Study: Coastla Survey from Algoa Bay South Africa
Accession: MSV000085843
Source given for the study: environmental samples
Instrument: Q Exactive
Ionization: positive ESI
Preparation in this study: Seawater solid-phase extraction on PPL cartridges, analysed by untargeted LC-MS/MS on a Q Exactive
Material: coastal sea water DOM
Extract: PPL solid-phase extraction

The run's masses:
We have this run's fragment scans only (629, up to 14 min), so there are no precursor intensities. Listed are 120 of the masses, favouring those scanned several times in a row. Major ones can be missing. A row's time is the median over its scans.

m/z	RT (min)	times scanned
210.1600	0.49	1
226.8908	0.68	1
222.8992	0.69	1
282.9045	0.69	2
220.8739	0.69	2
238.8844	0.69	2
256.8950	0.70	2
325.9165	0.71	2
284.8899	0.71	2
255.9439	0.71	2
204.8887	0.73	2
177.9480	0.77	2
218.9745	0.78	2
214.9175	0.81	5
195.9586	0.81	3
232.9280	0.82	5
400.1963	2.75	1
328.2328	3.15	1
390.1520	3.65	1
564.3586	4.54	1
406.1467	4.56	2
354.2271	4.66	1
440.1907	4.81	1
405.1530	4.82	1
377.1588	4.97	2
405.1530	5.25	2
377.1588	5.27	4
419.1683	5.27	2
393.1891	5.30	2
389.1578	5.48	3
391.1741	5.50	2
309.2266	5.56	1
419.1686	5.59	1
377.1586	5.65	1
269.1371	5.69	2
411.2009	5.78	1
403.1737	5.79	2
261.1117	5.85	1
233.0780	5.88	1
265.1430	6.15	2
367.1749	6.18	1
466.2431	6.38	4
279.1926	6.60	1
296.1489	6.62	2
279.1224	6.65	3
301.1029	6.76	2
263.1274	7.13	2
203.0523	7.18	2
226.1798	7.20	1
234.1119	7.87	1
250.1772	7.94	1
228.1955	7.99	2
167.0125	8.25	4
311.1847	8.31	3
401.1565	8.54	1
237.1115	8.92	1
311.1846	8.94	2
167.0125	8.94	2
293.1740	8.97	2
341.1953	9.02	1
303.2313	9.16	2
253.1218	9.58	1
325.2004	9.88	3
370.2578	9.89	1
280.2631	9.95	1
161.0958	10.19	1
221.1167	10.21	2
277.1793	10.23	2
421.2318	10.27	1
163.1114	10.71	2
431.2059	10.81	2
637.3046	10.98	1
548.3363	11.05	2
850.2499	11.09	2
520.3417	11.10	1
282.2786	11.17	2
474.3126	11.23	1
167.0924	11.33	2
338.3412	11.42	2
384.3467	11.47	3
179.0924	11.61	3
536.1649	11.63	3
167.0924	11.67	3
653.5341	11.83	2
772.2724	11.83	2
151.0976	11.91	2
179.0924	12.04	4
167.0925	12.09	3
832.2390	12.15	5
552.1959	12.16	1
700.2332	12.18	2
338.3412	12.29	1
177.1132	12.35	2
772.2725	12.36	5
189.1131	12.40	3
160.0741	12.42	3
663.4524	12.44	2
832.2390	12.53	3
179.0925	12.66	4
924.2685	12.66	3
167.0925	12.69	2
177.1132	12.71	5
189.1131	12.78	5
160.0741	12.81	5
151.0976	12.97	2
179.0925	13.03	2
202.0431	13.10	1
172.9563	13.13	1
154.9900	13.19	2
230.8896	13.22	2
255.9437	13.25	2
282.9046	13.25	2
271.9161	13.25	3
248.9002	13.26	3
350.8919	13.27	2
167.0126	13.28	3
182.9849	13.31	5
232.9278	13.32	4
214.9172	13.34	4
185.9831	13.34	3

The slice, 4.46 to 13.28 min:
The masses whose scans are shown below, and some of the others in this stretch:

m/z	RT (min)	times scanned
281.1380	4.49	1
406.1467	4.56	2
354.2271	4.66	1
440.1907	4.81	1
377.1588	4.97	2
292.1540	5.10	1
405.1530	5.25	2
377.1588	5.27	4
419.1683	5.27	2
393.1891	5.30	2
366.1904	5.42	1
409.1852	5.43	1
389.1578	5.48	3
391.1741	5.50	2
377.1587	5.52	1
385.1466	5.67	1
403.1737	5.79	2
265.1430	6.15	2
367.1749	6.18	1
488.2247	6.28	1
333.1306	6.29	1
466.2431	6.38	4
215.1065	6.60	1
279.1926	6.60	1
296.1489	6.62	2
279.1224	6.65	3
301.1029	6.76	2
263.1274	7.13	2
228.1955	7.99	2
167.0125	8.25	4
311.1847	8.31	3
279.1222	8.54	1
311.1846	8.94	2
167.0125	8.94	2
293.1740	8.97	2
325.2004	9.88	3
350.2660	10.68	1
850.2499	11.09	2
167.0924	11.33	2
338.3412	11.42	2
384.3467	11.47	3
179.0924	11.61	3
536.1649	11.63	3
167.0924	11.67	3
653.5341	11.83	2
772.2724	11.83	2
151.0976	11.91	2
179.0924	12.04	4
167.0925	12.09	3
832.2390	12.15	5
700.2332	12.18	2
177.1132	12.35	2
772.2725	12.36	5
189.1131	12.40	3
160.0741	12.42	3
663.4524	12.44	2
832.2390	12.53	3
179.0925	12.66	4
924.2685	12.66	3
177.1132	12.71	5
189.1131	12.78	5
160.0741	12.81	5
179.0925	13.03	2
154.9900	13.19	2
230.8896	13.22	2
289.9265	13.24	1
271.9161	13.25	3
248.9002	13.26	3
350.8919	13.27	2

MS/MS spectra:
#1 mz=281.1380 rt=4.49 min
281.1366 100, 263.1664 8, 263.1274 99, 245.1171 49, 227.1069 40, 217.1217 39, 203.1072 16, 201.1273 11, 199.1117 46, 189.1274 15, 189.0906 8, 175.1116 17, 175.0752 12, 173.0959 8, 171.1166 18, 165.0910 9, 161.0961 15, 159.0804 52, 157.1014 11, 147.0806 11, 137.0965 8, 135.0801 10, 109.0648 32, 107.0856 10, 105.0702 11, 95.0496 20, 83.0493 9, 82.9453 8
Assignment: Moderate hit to Artemisitene, C=C1C(=O)OC2OC3(C)CCC4C(C)CCC1C24OO3; C15H20O5 as [M+H]+. The formula is firmer than the structure. The spectrum does not separate it from CC1C(=O)OC2C1CCC1(C)C(=O)C(=O)C(O)C(C)C21.
Fragment ions:
- m/z 107.0856 C8H11+
- m/z 147.0806 C10H11O+
- m/z 157.1014 C12H13+
- m/z 159.0804 C11H11O+
- m/z 161.0961 C11H13O+
- m/z 171.1166 C13H15+
- m/z 173.0959 C12H13O+
- m/z 175.0752 C11H11O2+
- m/z 175.1116 C12H15O+
- m/z 189.1274 C13H17O+ (loss of C2H4O4)
- m/z 199.1117 C14H15O+
- m/z 203.1072 C13H15O2+ (loss of C2H6O3)
- m/z 217.1217 C14H17O2+ (loss of CH2O2 + H2O)
- m/z 227.1069 C15H15O2+ (loss of 3 H2O)
- m/z 245.1171 C15H17O3+ (loss of 2 H2O)
- m/z 263.1274 C15H19O4+ (loss of H2O)
- m/z 281.1366 C15H21O5+ (precursor)

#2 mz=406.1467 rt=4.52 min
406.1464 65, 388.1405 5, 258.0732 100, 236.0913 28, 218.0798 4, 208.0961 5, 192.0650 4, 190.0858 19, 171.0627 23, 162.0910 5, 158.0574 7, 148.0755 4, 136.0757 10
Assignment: Composition C18H25NNaO8+; not identified further. This ion alone may not settle the call.
Fragment ions:
- m/z 136.0757 C8H10NO+
- m/z 148.0755 C9H10NO+
- m/z 158.0574 C8H9NNaO+
- m/z 162.0910 C10H12NO+
- m/z 171.0627 C6H12NaO4+
- m/z 190.0858 C11H12NO2+
- m/z 192.0650 C10H10NO3+
- m/z 218.0798 C10H13NNaO3+
- m/z 236.0913 C12H14NO4+
- m/z 258.0732 C12H13NNaO4+
- m/z 406.1464 C18H25NNaO8+ (precursor)

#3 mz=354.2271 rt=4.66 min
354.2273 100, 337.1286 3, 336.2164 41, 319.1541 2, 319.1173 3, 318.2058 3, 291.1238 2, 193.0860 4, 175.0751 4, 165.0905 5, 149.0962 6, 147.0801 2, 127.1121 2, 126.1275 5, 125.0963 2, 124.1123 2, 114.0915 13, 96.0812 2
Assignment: C19H32NO5+; most likely C19H31NO5 as [M+H]+. No structure assigned.
Fragment ions:
- m/z 96.0812 C6H10N+
- m/z 114.0915 C6H12NO+
- m/z 124.1123 C8H14N+
- m/z 125.0963 C8H13O+
- m/z 126.1275 C8H16N+
- m/z 127.1121 C8H15O+
- m/z 147.0801 C10H11O+
- m/z 149.0962 C10H13O+
- m/z 165.0905 C10H13O2+
- m/z 175.0751 C11H11O2+
- m/z 193.0860 C11H13O3+
- m/z 318.2058 C19H28NO3+ (loss of 2 H2O)
- m/z 336.2164 C19H30NO4+ (loss of H2O)
- m/z 354.2273 C19H32NO5+ (precursor)

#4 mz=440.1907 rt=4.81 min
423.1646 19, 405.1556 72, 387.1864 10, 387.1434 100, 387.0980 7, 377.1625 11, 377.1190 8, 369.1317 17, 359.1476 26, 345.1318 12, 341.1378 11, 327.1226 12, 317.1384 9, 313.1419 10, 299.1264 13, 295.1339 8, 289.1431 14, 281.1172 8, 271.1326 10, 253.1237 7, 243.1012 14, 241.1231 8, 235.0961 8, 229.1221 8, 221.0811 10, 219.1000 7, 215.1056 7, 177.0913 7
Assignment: C21H30NO9+; most likely C21H26O9 as [M+NH4]+. No structure assigned.
Fragment ions:
- m/z 177.0913 C11H13O2+
- m/z 221.0811 C12H13O4+
- m/z 229.1221 C15H17O2+
- m/z 235.0961 C13H15O4+
- m/z 241.1231 C16H17O2+
- m/z 243.1012 C15H15O3+
- m/z 271.1326 C17H19O3+
- m/z 281.1172 C18H17O3+
- m/z 289.1431 C17H21O4+
- m/z 295.1339 C19H19O3+
- m/z 317.1384 C18H21O5+
- m/z 327.1226 C19H19O5+
- m/z 341.1378 C20H21O5+
- m/z 387.1434 C21H23O7+ (loss of 2 H2O + NH3)
- m/z 405.1556 C21H25O8+ (loss of H2O + NH3)
- m/z 423.1646 C21H27O9+ (loss of NH3)

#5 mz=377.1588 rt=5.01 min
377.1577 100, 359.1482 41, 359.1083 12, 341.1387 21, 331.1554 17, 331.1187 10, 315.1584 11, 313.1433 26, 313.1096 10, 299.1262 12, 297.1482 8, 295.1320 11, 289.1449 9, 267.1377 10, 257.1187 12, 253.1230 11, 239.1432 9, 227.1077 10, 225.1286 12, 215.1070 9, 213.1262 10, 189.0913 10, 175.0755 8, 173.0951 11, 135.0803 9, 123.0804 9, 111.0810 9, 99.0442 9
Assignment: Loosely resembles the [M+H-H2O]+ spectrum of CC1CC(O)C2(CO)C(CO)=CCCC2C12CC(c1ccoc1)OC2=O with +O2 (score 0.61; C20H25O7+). Precursor loses 2 H2O to 341.1387, CH2O2 to 331.1554, C2H6O to 331.1187, CH2O2 + H2O to 313.1433. Low-mass fragments fit 111.0810 C7H11O+.

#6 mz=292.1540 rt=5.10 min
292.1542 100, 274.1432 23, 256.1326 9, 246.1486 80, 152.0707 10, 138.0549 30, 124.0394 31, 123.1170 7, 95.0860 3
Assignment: C16H22NO4+; most likely C16H21NO4 as [M+H]+. No structure assigned.
Fragment ions:
- m/z 95.0860 C7H11+
- m/z 123.1170 C9H15+
- m/z 124.0394 C6H6NO2+
- m/z 138.0549 C7H8NO2+
- m/z 152.0707 C8H10NO2+
- m/z 246.1486 C15H20NO2+ (loss of CH2O2)
- m/z 256.1326 C16H18NO2+ (loss of 2 H2O)
- m/z 274.1432 C16H20NO3+ (loss of H2O)
- m/z 292.1542 C16H22NO4+ (precursor)

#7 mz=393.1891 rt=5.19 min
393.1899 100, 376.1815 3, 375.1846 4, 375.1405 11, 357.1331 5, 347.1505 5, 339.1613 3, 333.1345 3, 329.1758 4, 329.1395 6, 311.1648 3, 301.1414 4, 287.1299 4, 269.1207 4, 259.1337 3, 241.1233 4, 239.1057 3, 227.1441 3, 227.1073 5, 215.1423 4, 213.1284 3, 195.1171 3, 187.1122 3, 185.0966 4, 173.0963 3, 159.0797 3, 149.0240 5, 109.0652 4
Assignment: Low-mass fragments fit 109.0652 C7H9O+.

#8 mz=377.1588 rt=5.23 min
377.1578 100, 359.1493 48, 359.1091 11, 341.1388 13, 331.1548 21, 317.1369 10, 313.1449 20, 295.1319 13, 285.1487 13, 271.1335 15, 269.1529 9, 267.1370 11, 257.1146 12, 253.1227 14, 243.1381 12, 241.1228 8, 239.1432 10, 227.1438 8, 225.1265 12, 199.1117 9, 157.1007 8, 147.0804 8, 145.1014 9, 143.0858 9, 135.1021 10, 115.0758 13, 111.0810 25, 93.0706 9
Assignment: Precursor loses H2O to 359.1493, 2 H2O to 341.1388, CH2O2 to 331.1548, CH2O2 + H2O to 313.1449. Low-mass fragments fit 145.1014 C11H13+, 143.0858 C11H11+, 135.1021 C6H15O3+, 115.0758 C6H11O2+, 111.0810 C7H11O+, 93.0706 C7H9+.

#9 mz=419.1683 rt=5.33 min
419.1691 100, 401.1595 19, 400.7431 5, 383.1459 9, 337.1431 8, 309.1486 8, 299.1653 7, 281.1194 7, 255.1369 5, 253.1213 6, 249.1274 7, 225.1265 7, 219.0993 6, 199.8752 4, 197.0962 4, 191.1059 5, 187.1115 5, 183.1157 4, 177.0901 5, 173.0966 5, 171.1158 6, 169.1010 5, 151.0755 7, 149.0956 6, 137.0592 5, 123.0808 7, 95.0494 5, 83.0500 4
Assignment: Best ion formula, uncertain: C22H27O8+. A better scan would help confirm this.
Fragment ions:
- m/z 83.0500 C5H7O+
- m/z 95.0494 C6H7O+
- m/z 123.0808 C8H11O+
- m/z 137.0592 C8H9O2+
- m/z 149.0956 C10H13O+
- m/z 151.0755 C9H11O2+
- m/z 169.1010 C13H13+
- m/z 173.0966 C12H13O+
- m/z 187.1115 C13H15O+
- m/z 197.0962 C14H13O+
- m/z 249.1274 C18H17O+
- m/z 281.1194 C18H17O3+
- m/z 299.1653 C19H23O3+
- m/z 309.1486 C20H21O3+
- m/z 337.1431 C21H21O4+
- m/z 401.1595 C22H25O7+ (loss of H2O)
- m/z 419.1691 C22H27O8+ (precursor)

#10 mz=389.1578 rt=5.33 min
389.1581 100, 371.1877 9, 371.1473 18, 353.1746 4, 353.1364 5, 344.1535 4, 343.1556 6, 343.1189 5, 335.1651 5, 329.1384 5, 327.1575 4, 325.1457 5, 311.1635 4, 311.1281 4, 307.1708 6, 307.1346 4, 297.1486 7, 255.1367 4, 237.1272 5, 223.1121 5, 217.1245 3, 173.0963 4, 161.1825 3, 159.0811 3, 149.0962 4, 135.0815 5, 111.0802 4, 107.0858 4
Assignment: Composition C21H25O7+; not identified further. A better scan would help confirm this.
Fragment ions:
- m/z 107.0858 C8H11+
- m/z 111.0802 C7H11O+
- m/z 135.0815 C9H11O+
- m/z 149.0962 C10H13O+
- m/z 159.0811 C11H11O+
- m/z 173.0963 C12H13O+
- m/z 223.1121 C16H15O+
- m/z 237.1272 C17H17O+
- m/z 297.1486 C19H21O3+ (loss of C2H4O4)
- m/z 307.1346 C20H19O3+
- m/z 311.1281 C19H19O4+ (loss of C2H6O3)
- m/z 311.1635 C20H23O3+ (loss of CH2O4)
- m/z 325.1457 C20H21O4+ (loss of CH2O2 + H2O)
- m/z 329.1384 C19H21O5+ (loss of C2H4O2)
- m/z 343.1189 C19H19O6+ (loss of C2H6O)
- m/z 343.1556 C20H23O5+ (loss of CH2O2)
- m/z 389.1581 C21H25O7+ (precursor)

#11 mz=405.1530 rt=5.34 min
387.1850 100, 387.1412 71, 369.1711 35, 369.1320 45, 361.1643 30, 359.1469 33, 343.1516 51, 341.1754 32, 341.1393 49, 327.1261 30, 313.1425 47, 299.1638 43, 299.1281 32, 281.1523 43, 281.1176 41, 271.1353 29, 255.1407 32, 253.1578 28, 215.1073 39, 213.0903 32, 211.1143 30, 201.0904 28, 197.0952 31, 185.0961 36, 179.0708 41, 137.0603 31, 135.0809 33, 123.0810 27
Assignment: Precursor loses 2 H2O to 369.1320, CO2 to 361.1643, CH2O2 + H2O to 341.1393. Low-mass fragments fit 135.0809 C9H11O+, 123.0810 C8H11O+.

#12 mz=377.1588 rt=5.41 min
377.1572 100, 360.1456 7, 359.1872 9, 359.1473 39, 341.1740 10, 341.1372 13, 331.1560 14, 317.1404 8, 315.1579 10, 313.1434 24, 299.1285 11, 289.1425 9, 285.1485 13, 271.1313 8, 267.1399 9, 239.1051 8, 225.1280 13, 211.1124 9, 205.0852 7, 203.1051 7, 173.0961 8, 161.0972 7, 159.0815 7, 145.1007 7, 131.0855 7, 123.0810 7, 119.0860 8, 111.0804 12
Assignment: Precursor loses CH2O2 + H2O to 313.1434. Low-mass fragments fit 131.0855 C10H11+, 123.0810 C8H11O+, 119.0860 C9H11+.

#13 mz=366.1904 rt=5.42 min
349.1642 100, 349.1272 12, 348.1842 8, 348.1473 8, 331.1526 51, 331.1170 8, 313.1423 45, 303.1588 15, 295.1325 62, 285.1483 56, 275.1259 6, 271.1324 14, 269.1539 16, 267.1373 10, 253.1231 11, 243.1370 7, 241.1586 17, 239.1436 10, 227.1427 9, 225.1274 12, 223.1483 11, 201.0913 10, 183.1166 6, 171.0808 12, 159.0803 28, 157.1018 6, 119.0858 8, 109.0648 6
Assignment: C19H28NO6+; most likely C19H24O6 as [M+NH4]+. No structure assigned.
Structure candidates for C19H24O6 [M+NH4]+, most likely first:
- C=C(C)C1CC=C2C(=O)OC(CC3(C)CC(=O)C(CC(=O)C1)O3)C2O (0.10)
- Abyssomicin I, CC1CCC(=O)C2=C3OC4(C)C(C)CC3(OC2=O)C(C=CC1O)C4O (0.08)
- none of these (0.82)
Fragment ions:
- m/z 109.0648 C7H9O+
- m/z 119.0858 C9H11+
- m/z 157.1018 C12H13+
- m/z 159.0803 C11H11O+
- m/z 171.0808 C12H11O+
- m/z 183.1166 C14H15+
- m/z 201.0913 C13H13O2+
- m/z 223.1483 C17H19+
- m/z 225.1274 C16H17O+
- m/z 227.1427 C16H19O+
- m/z 239.1436 C17H19O+
- m/z 241.1586 C17H21O+
- m/z 253.1231 C17H17O2+
- m/z 267.1373 C18H19O2+
- m/z 269.1539 C18H21O2+
- m/z 271.1324 C17H19O3+
- m/z 285.1483 C18H21O3+
- m/z 295.1325 C19H19O3+
- m/z 303.1588 C18H23O4+ (loss of CH5NO2)
- m/z 349.1642 C19H25O6+ (loss of NH3)

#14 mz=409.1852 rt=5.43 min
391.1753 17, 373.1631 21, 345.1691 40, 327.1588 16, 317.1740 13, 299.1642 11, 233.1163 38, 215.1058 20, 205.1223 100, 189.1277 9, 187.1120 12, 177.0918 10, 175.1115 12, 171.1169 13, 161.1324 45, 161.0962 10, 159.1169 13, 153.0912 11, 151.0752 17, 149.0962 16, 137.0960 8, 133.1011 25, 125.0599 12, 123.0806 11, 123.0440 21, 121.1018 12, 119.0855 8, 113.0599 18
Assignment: C21H29O8+; most likely C21H28O8 as [M+H]+. No structure assigned.
Fragment ions:
- m/z 113.0599 C6H9O2+
- m/z 119.0855 C9H11+
- m/z 121.1018 C9H13+
- m/z 123.0440 C7H7O2+
- m/z 123.0806 C8H11O+
- m/z 125.0599 C7H9O2+
- m/z 133.1011 C10H13+
- m/z 137.0960 C9H13O+
- m/z 149.0962 C10H13O+
- m/z 151.0752 C9H11O2+
- m/z 153.0912 C9H13O2+
- m/z 159.1169 C12H15+
- m/z 161.0962 C11H13O+
- m/z 161.1324 C12H17+
- m/z 171.1169 C13H15+
- m/z 175.1115 C12H15O+
- m/z 177.0918 C11H13O2+
- m/z 187.1120 C13H15O+
- m/z 189.1277 C13H17O+
- m/z 205.1223 C13H17O2+
- m/z 299.1642 C19H23O3+
- m/z 317.1740 C19H25O4+ (loss of C2H4O4)
- m/z 327.1588 C20H23O4+
- m/z 345.1691 C20H25O5+ (loss of CH2O2 + H2O)
- m/z 391.1753 C21H27O7+ (loss of H2O)

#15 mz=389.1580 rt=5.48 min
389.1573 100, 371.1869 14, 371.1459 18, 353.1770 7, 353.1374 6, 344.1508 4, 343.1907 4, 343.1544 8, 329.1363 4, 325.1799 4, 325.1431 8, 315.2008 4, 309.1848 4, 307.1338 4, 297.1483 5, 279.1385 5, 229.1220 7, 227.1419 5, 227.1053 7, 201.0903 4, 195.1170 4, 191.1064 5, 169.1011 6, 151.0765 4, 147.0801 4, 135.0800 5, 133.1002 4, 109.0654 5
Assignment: Precursor loses 2 H2O to 353.1374, CH2O2 to 343.1544, CH2O2 + H2O to 325.1431, C6H10O5 to 227.1053. Low-mass fragments fit 169.1011 C13H13+, 151.0765 C9H11O2+, 109.0654 C7H9O+.

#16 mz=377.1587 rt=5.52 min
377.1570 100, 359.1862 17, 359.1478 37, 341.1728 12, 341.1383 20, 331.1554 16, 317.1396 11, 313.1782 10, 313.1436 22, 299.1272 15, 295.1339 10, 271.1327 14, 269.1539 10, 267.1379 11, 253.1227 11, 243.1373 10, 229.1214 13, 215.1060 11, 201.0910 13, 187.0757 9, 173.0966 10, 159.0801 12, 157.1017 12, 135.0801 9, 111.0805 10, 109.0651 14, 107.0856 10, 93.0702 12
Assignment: Precursor loses 2 H2O to 341.1383, CH2O2 to 331.1554, C2H4O2 to 317.1396, CH2O2 + H2O to 313.1436. Low-mass fragments fit 157.1017 C12H13+, 109.0651 C7H9O+, 107.0856 C8H11+, 93.0702 C7H9+.

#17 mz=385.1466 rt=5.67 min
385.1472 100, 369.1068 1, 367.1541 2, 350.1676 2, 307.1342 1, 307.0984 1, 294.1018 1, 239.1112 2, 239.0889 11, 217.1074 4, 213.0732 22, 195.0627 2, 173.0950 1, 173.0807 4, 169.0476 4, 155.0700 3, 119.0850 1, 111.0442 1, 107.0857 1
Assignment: C16H26NaO9+; most likely C16H26O9 as [M+Na]+. No structure assigned. Class: Carboxylic acids and derivatives.
Structure candidates for C16H26O9 [M+Na]+, most likely first:
- O=C(O)CCCCC(=O)OCCOC(=O)CCCCC(=O)OCCO (in silico) (0.19)
- none of these (0.81)
Fragment ions:
- m/z 107.0857 C8H11+
- m/z 111.0442 C6H7O2+
- m/z 119.0850 C9H11+
- m/z 155.0700 C8H11O3+
- m/z 169.0476 C6H10NaO4+
- m/z 173.0807 C8H13O4+
- m/z 173.0950 C10H14NaO+
- m/z 195.0627 C8H12NaO4+
- m/z 213.0732 C8H14NaO5+
- m/z 217.1074 C10H17O5+
- m/z 239.0889 C10H16NaO5+
- m/z 385.1472 C16H26NaO9+ (precursor)

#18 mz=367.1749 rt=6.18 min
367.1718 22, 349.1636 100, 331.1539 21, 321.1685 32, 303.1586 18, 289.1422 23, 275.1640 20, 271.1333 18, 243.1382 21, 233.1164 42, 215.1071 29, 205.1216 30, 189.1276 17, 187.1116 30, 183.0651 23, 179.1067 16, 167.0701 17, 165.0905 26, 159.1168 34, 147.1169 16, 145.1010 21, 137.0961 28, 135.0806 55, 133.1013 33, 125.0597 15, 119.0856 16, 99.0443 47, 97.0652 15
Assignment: C19H27O7+; most likely C19H26O7 as [M+H]+. No structure assigned.
Fragment ions:
- m/z 97.0652 C6H9O+
- m/z 99.0443 C5H7O2+
- m/z 119.0856 C9H11+
- m/z 125.0597 C7H9O2+
- m/z 133.1013 C10H13+
- m/z 135.0806 C9H11O+
- m/z 137.0961 C9H13O+
- m/z 145.1010 C11H13+
- m/z 147.1169 C11H15+
- m/z 159.1168 C12H15+
- m/z 165.0905 C10H13O2+
- m/z 167.0701 C9H11O3+
- m/z 179.1067 C11H15O2+
- m/z 183.0651 C9H11O4+
- m/z 187.1116 C13H15O+
- m/z 189.1276 C13H17O+
- m/z 215.1071 C14H15O2+
- m/z 243.1382 C16H19O2+
- m/z 271.1333 C17H19O3+
- m/z 275.1640 C17H23O3+ (loss of C2H4O4)
- m/z 303.1586 C18H23O4+ (loss of CH2O2 + H2O)
- m/z 331.1539 C19H23O5+ (loss of 2 H2O)
- m/z 367.1718 C19H27O7+ (precursor)

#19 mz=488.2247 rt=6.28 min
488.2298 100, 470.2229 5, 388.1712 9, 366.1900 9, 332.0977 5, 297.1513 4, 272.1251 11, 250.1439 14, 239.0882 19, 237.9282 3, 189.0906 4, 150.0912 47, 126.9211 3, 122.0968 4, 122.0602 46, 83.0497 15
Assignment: Low-mass fragments fit 122.0968 C8H12N+, 83.0497 C5H7O+.

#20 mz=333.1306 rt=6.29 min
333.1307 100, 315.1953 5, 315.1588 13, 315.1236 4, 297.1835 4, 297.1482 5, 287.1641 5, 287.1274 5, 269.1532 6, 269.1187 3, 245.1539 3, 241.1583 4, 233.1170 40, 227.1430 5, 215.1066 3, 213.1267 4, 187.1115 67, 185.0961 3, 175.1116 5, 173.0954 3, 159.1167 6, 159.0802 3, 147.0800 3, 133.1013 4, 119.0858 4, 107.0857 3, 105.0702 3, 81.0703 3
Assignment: C16H22NaO6+; most likely C16H22O6 as [M+Na]+. No structure assigned.
Fragment ions:
- m/z 81.0703 C6H9+
- m/z 105.0702 C8H9+
- m/z 107.0857 C8H11+
- m/z 119.0858 C9H11+
- m/z 133.1013 C10H13+
- m/z 147.0800 C10H11O+
- m/z 159.0802 C11H11O+
- m/z 159.1167 C12H15+
- m/z 175.1116 C12H15O+
- m/z 185.0961 C13H13O+
- m/z 187.1115 C13H15O+
- m/z 215.1066 C14H15O2+
- m/z 233.1170 C14H17O3+
- m/z 287.1274 C15H20NaO4+ (loss of CH2O2)
- m/z 333.1307 C16H22NaO6+ (precursor)

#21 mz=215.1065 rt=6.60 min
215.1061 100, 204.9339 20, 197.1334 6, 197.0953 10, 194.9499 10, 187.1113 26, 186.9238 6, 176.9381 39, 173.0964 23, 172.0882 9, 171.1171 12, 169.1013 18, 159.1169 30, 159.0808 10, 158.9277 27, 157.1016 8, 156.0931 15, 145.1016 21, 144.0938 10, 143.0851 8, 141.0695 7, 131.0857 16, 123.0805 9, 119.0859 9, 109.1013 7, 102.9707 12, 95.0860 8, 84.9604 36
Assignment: Best ion formula, uncertain: C14H15O2+.
Structure candidates for C14H16O3 [M+H-H2O]+, most likely first:
- fraxinellone, CC1=C2C(=O)OC(c3ccoc3)C2(C)CCC1 (0.26)
- none of these (0.74)
Fragment ions:
- m/z 95.0860 C7H11+
- m/z 119.0859 C9H11+ (loss of C5H4O2)
- m/z 123.0805 C8H11O+ (loss of C6H4O)
- m/z 131.0857 C10H11+ (loss of C4H4O2)
- m/z 141.0695 C11H9+ (loss of C3H6O2)
- m/z 143.0851 C11H11+ (loss of C3H4O2)
- m/z 144.0938 C11H12+•
- m/z 145.1016 C11H13+ (loss of C3H2O2)
- m/z 156.0931 C12H12+•
- m/z 157.1016 C12H13+ (loss of C2H2O2)
- m/z 159.0808 C11H11O+ (loss of C3H4O)
- m/z 159.1169 C12H15+ (loss of C2O2)
- m/z 169.1013 C13H13+ (loss of CH2O2)
- m/z 171.1171 C13H15+ (loss of CO2)
- m/z 172.0882 C12H12O+•
- m/z 173.0964 C12H13O+ (loss of C2H2O)
- m/z 187.1113 C13H15O+ (loss of CO)
- m/z 215.1061 C14H15O2+ (precursor)

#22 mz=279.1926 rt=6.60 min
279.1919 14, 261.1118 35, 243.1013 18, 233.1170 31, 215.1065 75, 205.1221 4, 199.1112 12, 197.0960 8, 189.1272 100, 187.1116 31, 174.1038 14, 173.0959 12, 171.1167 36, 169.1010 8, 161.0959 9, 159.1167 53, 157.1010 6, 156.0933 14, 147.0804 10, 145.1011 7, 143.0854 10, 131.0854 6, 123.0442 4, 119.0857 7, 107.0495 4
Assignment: Unknown.

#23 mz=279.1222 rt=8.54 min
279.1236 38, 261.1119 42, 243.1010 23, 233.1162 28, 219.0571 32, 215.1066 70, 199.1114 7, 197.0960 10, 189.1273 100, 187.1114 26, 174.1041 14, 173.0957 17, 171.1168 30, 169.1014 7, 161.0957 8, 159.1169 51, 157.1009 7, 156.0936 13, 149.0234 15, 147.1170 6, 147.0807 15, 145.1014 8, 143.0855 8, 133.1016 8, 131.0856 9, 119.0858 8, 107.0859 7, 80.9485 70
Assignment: Best ion formula, uncertain: C15H19O5+. Possibly formed in the source.
Fragment ions:
- m/z 107.0859 C8H11+
- m/z 119.0858 C9H11+
- m/z 131.0856 C10H11+
- m/z 133.1016 C10H13+
- m/z 143.0855 C11H11+
- m/z 145.1014 C11H13+
- m/z 147.0807 C10H11O+
- m/z 147.1170 C11H15+
- m/z 149.0234 C8H5O3+
- m/z 156.0936 C12H12+•
- m/z 157.1009 C12H13+
- m/z 159.1169 C12H15+
- m/z 161.0957 C11H13O+
- m/z 169.1014 C13H13+
- m/z 171.1168 C13H15+
- m/z 173.0957 C12H13O+
- m/z 174.1041 C12H14O+•
- m/z 187.1114 C13H15O+ (loss of C2H4O4)
- m/z 189.1273 C13H17O+ (loss of C2H2O4)
- m/z 197.0960 C14H13O+
- m/z 199.1114 C14H15O+ (loss of CH4O4)
- m/z 215.1066 C14H15O2+ (loss of CH2O2 + H2O)
- m/z 243.1010 C15H15O3+ (loss of 2 H2O)
- m/z 261.1119 C15H17O4+ (loss of H2O)
- m/z 279.1236 C15H19O5+ (precursor)

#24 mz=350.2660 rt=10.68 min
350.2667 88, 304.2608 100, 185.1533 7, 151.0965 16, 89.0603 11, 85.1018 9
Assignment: Candidate ion formulas, none certain: C19H37NNaO3+, score 0.08. Precursor loses CH2O2 to 304.2608. Low-mass fragments fit 89.0603 C4H9O2+, 85.1018 C6H13+.

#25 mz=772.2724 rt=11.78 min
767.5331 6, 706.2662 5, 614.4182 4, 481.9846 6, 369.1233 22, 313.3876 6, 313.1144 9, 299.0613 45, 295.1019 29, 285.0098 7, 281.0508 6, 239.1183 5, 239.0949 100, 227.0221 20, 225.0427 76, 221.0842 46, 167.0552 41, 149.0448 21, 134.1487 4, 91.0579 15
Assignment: Likely siloxane background ion.

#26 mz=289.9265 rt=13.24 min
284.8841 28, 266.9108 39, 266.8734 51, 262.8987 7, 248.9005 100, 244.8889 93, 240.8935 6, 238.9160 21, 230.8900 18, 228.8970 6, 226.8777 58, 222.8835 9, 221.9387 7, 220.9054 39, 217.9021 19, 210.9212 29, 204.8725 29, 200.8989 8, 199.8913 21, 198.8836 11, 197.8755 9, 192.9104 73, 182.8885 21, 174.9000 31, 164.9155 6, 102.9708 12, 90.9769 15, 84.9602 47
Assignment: Likely inorganic or metal-containing ion.

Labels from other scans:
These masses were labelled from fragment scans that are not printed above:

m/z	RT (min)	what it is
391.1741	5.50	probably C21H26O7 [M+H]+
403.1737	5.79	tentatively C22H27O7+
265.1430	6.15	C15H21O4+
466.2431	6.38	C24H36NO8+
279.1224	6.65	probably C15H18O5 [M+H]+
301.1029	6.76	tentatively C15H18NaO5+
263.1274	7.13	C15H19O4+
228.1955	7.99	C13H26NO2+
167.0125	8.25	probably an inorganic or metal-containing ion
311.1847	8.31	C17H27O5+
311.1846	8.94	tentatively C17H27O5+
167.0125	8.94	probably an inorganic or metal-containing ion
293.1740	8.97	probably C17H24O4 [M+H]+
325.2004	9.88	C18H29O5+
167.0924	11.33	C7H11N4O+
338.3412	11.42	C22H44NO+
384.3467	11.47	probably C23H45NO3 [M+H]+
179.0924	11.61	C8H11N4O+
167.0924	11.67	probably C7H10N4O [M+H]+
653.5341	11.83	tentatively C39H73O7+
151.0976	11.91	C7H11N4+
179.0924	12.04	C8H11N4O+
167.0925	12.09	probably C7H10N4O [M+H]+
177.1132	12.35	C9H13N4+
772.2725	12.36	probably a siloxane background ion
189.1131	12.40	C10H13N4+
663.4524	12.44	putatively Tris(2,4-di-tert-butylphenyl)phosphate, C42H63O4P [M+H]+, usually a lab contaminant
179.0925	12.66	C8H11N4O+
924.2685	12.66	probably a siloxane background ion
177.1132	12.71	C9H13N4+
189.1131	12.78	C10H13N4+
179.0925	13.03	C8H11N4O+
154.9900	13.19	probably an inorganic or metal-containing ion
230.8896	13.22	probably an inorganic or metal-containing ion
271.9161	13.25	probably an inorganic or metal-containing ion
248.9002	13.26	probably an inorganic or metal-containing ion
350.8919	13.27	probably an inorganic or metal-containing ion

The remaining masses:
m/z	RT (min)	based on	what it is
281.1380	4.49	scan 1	tentatively Artemisitene or an isomer, C15H20O5 [M+H]+
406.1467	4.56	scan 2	probably C18H25NNaO8+
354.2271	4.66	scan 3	probably C19H31NO5 [M+H]+
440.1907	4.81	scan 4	probably C21H26O9 [M+NH4]+
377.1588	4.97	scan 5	not assigned
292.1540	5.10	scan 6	probably C16H21NO4 [M+H]+
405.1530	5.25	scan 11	not assigned
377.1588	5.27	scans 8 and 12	not assigned
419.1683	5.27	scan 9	tentatively C22H27O8+
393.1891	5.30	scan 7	not assigned
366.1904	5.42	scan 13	probably C19H24O6 [M+NH4]+
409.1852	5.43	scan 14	probably C21H28O8 [M+H]+
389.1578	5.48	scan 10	probably C21H25O7+
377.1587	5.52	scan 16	not assigned
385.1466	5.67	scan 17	probably C16H26O9 [M+Na]+
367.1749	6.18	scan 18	probably C19H26O7 [M+H]+
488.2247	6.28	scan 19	not assigned
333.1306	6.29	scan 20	probably C16H22O6 [M+Na]+
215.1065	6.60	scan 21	tentatively C14H15O2+
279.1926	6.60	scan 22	not assigned
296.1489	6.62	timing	probably [M+NH4]+ of the molecule that gives 279.1224 (C15H18O5)
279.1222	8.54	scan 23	tentatively C15H19O5+
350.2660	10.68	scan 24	not assigned
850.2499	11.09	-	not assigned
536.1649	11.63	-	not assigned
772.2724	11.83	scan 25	probably a siloxane background ion
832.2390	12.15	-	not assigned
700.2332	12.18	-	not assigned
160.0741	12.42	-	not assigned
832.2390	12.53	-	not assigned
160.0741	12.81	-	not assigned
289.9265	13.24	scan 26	probably an inorganic or metal-containing ion

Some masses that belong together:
- At 6.65 min, 2 masses probably come from one molecule, C15H18O5: 279.1224 [M+H]+ and 296.1489 [M+NH4]+.